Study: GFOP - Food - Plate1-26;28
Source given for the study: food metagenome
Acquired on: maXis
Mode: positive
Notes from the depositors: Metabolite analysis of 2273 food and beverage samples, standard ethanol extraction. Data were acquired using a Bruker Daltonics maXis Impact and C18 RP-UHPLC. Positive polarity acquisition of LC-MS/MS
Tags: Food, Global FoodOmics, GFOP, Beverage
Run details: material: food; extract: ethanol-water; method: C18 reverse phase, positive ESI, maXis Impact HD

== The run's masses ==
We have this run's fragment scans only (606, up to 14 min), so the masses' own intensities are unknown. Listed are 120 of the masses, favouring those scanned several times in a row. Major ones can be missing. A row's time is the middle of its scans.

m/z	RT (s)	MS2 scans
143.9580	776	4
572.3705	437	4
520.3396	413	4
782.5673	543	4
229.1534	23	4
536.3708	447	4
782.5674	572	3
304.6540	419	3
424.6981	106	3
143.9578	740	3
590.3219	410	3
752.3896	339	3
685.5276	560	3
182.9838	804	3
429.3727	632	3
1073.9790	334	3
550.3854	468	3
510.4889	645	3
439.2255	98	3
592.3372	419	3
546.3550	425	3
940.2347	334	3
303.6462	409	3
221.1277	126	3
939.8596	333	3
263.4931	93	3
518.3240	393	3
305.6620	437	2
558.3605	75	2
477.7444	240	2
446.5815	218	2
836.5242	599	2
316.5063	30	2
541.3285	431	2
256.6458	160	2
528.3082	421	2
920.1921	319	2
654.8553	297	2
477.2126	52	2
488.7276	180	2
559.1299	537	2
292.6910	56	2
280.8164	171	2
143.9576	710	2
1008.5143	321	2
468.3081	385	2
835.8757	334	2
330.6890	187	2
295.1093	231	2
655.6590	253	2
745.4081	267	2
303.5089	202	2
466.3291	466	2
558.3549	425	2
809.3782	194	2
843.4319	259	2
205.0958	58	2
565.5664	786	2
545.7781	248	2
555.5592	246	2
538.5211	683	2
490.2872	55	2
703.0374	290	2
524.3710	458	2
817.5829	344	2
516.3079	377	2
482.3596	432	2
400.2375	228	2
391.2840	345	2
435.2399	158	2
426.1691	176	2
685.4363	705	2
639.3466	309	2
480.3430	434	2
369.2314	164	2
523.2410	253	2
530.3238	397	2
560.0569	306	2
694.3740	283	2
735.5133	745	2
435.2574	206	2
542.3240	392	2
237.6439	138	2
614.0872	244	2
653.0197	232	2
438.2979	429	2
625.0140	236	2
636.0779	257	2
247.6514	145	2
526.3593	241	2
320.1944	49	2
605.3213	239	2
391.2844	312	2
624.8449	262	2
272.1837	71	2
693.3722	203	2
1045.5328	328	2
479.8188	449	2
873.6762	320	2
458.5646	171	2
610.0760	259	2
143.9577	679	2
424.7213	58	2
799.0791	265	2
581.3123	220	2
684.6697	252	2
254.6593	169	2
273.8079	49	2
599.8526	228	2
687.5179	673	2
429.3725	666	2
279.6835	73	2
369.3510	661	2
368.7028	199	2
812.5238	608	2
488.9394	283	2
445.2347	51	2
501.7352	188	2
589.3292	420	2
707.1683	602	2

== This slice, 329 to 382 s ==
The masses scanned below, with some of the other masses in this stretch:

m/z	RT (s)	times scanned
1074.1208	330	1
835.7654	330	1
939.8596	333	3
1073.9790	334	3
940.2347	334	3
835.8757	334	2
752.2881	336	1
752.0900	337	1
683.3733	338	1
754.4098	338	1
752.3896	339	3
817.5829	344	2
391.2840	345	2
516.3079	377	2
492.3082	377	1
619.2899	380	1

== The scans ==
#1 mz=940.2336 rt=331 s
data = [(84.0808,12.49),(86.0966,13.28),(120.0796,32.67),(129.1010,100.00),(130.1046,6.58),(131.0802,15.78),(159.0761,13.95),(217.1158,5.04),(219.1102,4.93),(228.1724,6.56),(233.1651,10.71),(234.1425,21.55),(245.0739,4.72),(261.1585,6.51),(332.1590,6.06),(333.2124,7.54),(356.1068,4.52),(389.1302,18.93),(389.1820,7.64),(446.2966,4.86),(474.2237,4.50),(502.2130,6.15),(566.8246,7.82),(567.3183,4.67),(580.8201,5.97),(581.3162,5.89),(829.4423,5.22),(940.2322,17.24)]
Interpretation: By mass alone: 131.0802 C5H11N2O2+, 86.0966 C5H12N+, 84.0808 C5H10N+. No formula scored well. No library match.

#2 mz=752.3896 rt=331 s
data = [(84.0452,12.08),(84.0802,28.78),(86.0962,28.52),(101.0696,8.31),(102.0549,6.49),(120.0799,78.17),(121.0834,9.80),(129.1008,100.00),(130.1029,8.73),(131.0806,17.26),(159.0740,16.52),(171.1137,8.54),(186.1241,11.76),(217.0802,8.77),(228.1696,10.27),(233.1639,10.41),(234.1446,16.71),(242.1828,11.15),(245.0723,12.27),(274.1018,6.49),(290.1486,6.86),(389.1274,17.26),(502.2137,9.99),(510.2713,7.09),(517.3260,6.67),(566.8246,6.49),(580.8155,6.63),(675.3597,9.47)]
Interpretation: By mass alone: 131.0806 C5H11N2O2+, 102.0549 C4H8NO2+, 101.0696 C4H9N2O+, 86.0962 C5H12N+, 84.0802 C5H10N+. Often a marker: 86.0962 (leucine or isoleucine immonium), 84.0802 (lysine or pipecolate immonium); isomers are possible. No formula scored well. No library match.

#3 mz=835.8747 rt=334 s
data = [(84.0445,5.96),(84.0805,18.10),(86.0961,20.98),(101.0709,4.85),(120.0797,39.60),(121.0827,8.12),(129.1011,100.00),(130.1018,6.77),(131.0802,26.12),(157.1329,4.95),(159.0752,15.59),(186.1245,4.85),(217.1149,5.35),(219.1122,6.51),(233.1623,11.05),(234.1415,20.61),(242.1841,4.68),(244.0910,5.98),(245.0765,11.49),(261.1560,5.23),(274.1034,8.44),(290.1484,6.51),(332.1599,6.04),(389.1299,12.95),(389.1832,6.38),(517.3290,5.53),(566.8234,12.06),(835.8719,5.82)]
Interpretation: By mass alone: 159.0752 C6H11N2O3+, 131.0802 C5H11N2O2+, 86.0961 C5H12N+, 84.0805 C5H10N+, 84.0445 C4H6NO+. Often a marker: 86.0961 (leucine or isoleucine immonium), 84.0805 (lysine or pipecolate immonium); isomers are possible. No formula scored well. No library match.

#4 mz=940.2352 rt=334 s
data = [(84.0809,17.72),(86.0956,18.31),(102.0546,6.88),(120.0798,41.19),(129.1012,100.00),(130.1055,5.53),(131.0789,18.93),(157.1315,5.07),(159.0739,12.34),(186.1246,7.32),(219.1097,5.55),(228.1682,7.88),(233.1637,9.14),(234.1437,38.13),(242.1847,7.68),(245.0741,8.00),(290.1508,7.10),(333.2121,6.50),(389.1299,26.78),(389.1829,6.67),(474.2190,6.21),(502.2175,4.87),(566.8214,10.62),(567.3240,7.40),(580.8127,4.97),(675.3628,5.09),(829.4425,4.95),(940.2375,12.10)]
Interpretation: By mass alone: 102.0546 C4H8NO2+, 86.0956 C5H12N+, 84.0809 C5H10N+. Often a marker: 86.0956 (leucine or isoleucine immonium), 84.0809 (lysine or pipecolate immonium); isomers are possible. No formula scored well. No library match.

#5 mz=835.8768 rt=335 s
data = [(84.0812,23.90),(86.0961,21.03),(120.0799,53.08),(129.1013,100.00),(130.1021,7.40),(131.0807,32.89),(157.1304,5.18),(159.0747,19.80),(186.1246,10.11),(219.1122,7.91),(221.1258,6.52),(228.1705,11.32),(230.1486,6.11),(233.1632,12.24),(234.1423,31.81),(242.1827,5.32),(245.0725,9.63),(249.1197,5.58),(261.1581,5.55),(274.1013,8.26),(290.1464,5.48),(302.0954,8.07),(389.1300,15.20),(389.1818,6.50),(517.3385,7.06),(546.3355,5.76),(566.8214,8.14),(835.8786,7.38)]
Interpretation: By mass alone: 159.0747 C6H11N2O3+, 131.0807 C5H11N2O2+, 86.0961 C5H12N+, 84.0812 C5H10N+. Often a marker: 86.0961 (leucine or isoleucine immonium), 84.0812 (lysine or pipecolate immonium); isomers are possible. No formula scored well. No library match.

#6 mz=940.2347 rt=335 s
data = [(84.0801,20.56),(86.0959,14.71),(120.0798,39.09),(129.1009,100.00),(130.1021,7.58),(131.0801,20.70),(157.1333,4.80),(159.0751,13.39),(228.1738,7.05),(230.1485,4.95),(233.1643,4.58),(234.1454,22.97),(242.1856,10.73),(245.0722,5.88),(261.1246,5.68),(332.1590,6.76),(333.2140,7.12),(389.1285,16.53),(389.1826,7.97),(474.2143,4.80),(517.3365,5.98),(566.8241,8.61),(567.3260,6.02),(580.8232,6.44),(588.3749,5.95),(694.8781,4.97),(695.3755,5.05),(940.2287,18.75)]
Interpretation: By mass alone: 159.0751 C6H11N2O3+, 131.0801 C5H11N2O2+, 86.0959 C5H12N+, 84.0801 C5H10N+. Often a marker: 84.0801 (lysine or pipecolate immonium); isomers are possible. No formula scored well. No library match.

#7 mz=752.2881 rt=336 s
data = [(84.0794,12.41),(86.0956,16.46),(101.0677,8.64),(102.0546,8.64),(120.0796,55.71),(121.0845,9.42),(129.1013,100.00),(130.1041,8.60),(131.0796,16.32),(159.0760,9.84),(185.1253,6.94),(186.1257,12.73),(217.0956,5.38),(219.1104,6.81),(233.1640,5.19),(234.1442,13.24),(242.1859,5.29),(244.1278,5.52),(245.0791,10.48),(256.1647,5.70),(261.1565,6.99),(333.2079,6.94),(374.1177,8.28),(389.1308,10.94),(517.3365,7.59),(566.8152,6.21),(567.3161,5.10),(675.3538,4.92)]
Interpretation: By mass alone: 102.0546 C4H8NO2+, 86.0956 C5H12N+. Often a marker: 86.0956 (leucine or isoleucine immonium); isomers are possible. No formula scored well. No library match.

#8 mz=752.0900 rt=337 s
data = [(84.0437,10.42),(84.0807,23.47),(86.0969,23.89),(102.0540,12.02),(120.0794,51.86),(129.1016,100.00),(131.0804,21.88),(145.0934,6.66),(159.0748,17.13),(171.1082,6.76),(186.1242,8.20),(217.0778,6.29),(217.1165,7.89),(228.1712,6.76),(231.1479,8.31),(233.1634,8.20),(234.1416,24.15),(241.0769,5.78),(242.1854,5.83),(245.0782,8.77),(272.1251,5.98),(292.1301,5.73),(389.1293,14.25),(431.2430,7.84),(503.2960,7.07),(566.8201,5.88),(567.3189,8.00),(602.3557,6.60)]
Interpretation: By mass alone: 159.0748 C6H11N2O3+, 131.0804 C5H11N2O2+, 102.0540 C4H8NO2+, 84.0807 C5H10N+, 84.0437 C4H6NO+. Often a marker: 84.0807 (lysine or pipecolate immonium); isomers are possible. No formula scored well. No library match.

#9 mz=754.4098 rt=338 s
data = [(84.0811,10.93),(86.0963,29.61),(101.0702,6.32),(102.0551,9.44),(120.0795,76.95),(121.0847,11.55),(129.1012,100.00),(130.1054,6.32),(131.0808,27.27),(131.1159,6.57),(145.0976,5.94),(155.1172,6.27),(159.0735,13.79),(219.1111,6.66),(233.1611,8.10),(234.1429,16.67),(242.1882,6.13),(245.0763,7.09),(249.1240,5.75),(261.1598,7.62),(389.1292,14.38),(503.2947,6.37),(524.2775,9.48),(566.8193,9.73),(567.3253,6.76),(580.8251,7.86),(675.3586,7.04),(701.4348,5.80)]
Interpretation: By mass alone: 131.0808 C5H11N2O2+, 102.0551 C4H8NO2+, 101.0702 C4H9N2O+, 86.0963 C5H12N+, 84.0811 C5H10N+. Often a marker: 86.0963 (leucine or isoleucine immonium); isomers are possible. No formula scored well. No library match.

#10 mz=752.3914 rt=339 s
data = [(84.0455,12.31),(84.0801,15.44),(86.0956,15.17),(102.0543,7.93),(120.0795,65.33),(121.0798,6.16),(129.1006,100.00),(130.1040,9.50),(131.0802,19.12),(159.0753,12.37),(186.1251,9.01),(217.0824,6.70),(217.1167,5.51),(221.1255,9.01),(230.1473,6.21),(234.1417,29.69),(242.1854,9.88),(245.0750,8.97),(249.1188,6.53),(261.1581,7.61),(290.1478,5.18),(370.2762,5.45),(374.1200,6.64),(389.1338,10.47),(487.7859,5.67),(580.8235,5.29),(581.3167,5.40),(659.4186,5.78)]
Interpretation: By mass alone: 159.0753 C6H11N2O3+, 131.0802 C5H11N2O2+, 102.0543 C4H8NO2+, 86.0956 C5H12N+, 84.0801 C5H10N+. Often a marker: 86.0956 (leucine or isoleucine immonium), 84.0801 (lysine or pipecolate immonium); isomers are possible. No formula scored well. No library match.

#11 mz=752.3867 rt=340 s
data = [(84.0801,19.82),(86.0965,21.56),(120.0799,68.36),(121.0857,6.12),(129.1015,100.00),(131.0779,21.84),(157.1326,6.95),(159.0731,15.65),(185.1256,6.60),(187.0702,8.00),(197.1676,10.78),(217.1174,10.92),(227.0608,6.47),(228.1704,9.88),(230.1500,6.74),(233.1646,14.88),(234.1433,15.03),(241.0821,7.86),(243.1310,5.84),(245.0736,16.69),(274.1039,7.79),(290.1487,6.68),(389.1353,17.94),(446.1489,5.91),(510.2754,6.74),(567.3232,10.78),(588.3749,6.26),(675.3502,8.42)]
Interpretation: By mass alone: 86.0965 C5H12N+, 84.0801 C5H10N+. Often a marker: 86.0965 (leucine or isoleucine immonium), 84.0801 (lysine or pipecolate immonium); isomers are possible. No formula scored well. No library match.

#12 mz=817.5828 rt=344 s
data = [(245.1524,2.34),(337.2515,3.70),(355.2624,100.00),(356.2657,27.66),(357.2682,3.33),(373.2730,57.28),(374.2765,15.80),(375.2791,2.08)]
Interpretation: Assigned ions: 373.2730 C24H37O3+, 355.2624 C24H35O2+. The ion is C48H81O10+. (p = 1.00) Class: Steroids and steroid derivatives.

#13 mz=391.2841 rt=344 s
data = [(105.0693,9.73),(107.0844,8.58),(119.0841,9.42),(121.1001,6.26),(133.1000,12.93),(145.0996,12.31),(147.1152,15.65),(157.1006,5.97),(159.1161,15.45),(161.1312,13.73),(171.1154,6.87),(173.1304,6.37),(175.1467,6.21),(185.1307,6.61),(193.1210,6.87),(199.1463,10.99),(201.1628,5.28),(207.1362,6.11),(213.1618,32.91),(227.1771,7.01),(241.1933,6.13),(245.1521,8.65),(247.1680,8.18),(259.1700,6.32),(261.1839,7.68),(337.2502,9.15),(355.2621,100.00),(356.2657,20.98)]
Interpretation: Losses: H4O2 (two waters) to 355.2621. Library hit: cholic acid; C24H40O5; [M+H-H2O]+; CC(CCC(=O)O)C1CCC2C3C(O)CC4CC(O)CCC4(C)C3CC(O)C12C. Regioisomers cannot be ruled out by MS2.

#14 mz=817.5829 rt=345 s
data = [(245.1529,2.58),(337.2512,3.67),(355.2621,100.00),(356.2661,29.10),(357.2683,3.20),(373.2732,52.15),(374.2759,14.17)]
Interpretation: Appears at about the same time as scan 13, and together they fit one molecule, C24H40O5, as [M+H-H2O]+ there and [2M+H]+ here. That would make the ion C48H81O10+.

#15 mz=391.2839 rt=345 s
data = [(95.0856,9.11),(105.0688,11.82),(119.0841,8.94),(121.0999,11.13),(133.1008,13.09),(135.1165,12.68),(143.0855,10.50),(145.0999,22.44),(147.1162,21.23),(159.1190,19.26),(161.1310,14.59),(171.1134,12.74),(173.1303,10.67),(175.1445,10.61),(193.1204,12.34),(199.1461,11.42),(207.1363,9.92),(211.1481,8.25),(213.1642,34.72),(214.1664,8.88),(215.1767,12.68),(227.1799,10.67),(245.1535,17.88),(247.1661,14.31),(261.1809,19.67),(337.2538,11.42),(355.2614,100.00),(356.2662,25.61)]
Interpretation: Peaks explained: 355.2614 C24H35O2+, 145.0999 C11H13+. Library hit: cholic acid; C24H40O5; [M+H-H2O]+; C12CCC(C(C)CCC(=O)O)C1(C)C(O)CC1C2C(O)CC2CC(O)CCC21C. A positional isomer or stereoisomer could give the same spectrum. (Lipids and lipid-like molecules > Steroids and steroid derivatives)

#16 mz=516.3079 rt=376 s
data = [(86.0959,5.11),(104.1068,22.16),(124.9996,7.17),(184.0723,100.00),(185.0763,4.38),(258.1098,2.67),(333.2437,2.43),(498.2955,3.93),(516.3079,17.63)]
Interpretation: Fragment formulas: 184.0723 C5H15NO4P+, 104.1068 C5H14NO+. [M+H]+ of LPC 18:4, C26H46NO7P (rule-based lipid annotation). The chain is known only by its carbons and double bonds.

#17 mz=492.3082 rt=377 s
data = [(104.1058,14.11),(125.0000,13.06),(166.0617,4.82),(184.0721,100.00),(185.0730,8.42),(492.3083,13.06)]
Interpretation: Assigned product ions: 184.0721 C5H15NO4P+, 104.1058 C5H14NO+. Lipid: LPC 16:2 (C24H46NO7P, [M+H]+).

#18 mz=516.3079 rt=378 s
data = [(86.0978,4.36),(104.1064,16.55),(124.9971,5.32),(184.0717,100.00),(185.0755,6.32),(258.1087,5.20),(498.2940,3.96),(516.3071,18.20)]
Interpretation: Assigned product ions: 184.0717 C5H15NO4P+, 104.1064 C5H14NO+. Lipid: LPC 18:4 (C26H46NO7P, [M+H]+).

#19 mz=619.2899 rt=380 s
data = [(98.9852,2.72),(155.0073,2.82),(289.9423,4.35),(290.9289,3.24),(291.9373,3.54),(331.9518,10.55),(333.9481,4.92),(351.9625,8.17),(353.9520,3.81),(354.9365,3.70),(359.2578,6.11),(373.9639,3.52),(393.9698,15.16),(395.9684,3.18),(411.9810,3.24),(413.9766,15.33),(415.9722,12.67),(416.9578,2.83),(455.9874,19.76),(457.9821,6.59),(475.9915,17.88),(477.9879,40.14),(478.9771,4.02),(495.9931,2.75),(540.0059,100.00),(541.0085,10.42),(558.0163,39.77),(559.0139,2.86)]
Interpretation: Best ion formula, uncertain: C29H48O12P+. This scan alone may not settle the call. Some main peaks are unassigned, so the spectrum may be mixed.

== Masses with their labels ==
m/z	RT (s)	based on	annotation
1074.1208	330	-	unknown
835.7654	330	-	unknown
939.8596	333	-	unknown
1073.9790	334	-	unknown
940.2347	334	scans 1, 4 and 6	unknown
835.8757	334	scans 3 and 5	unknown
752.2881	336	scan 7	unknown
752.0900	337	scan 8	unknown
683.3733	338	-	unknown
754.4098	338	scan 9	unknown
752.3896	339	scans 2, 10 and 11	unknown
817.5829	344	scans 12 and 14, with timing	probably [2M+H]+ of the molecule that gives 391.2840 (putatively cholic acid)
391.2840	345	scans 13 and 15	putatively cholic acid, C24H40O5 [M+H-H2O]+
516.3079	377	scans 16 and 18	LPC 18:4, C26H46NO7P [M+H]+
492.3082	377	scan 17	LPC 16:2, C24H46NO7P [M+H]+
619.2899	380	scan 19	tentatively C29H48O12P+ (the spectrum may be mixed)

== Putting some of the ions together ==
- At 345 s, 2 masses probably come from one molecule, putatively cholic acid (C24H40O5): 391.2840 [M+H-H2O]+ and 817.5829 [2M+H]+.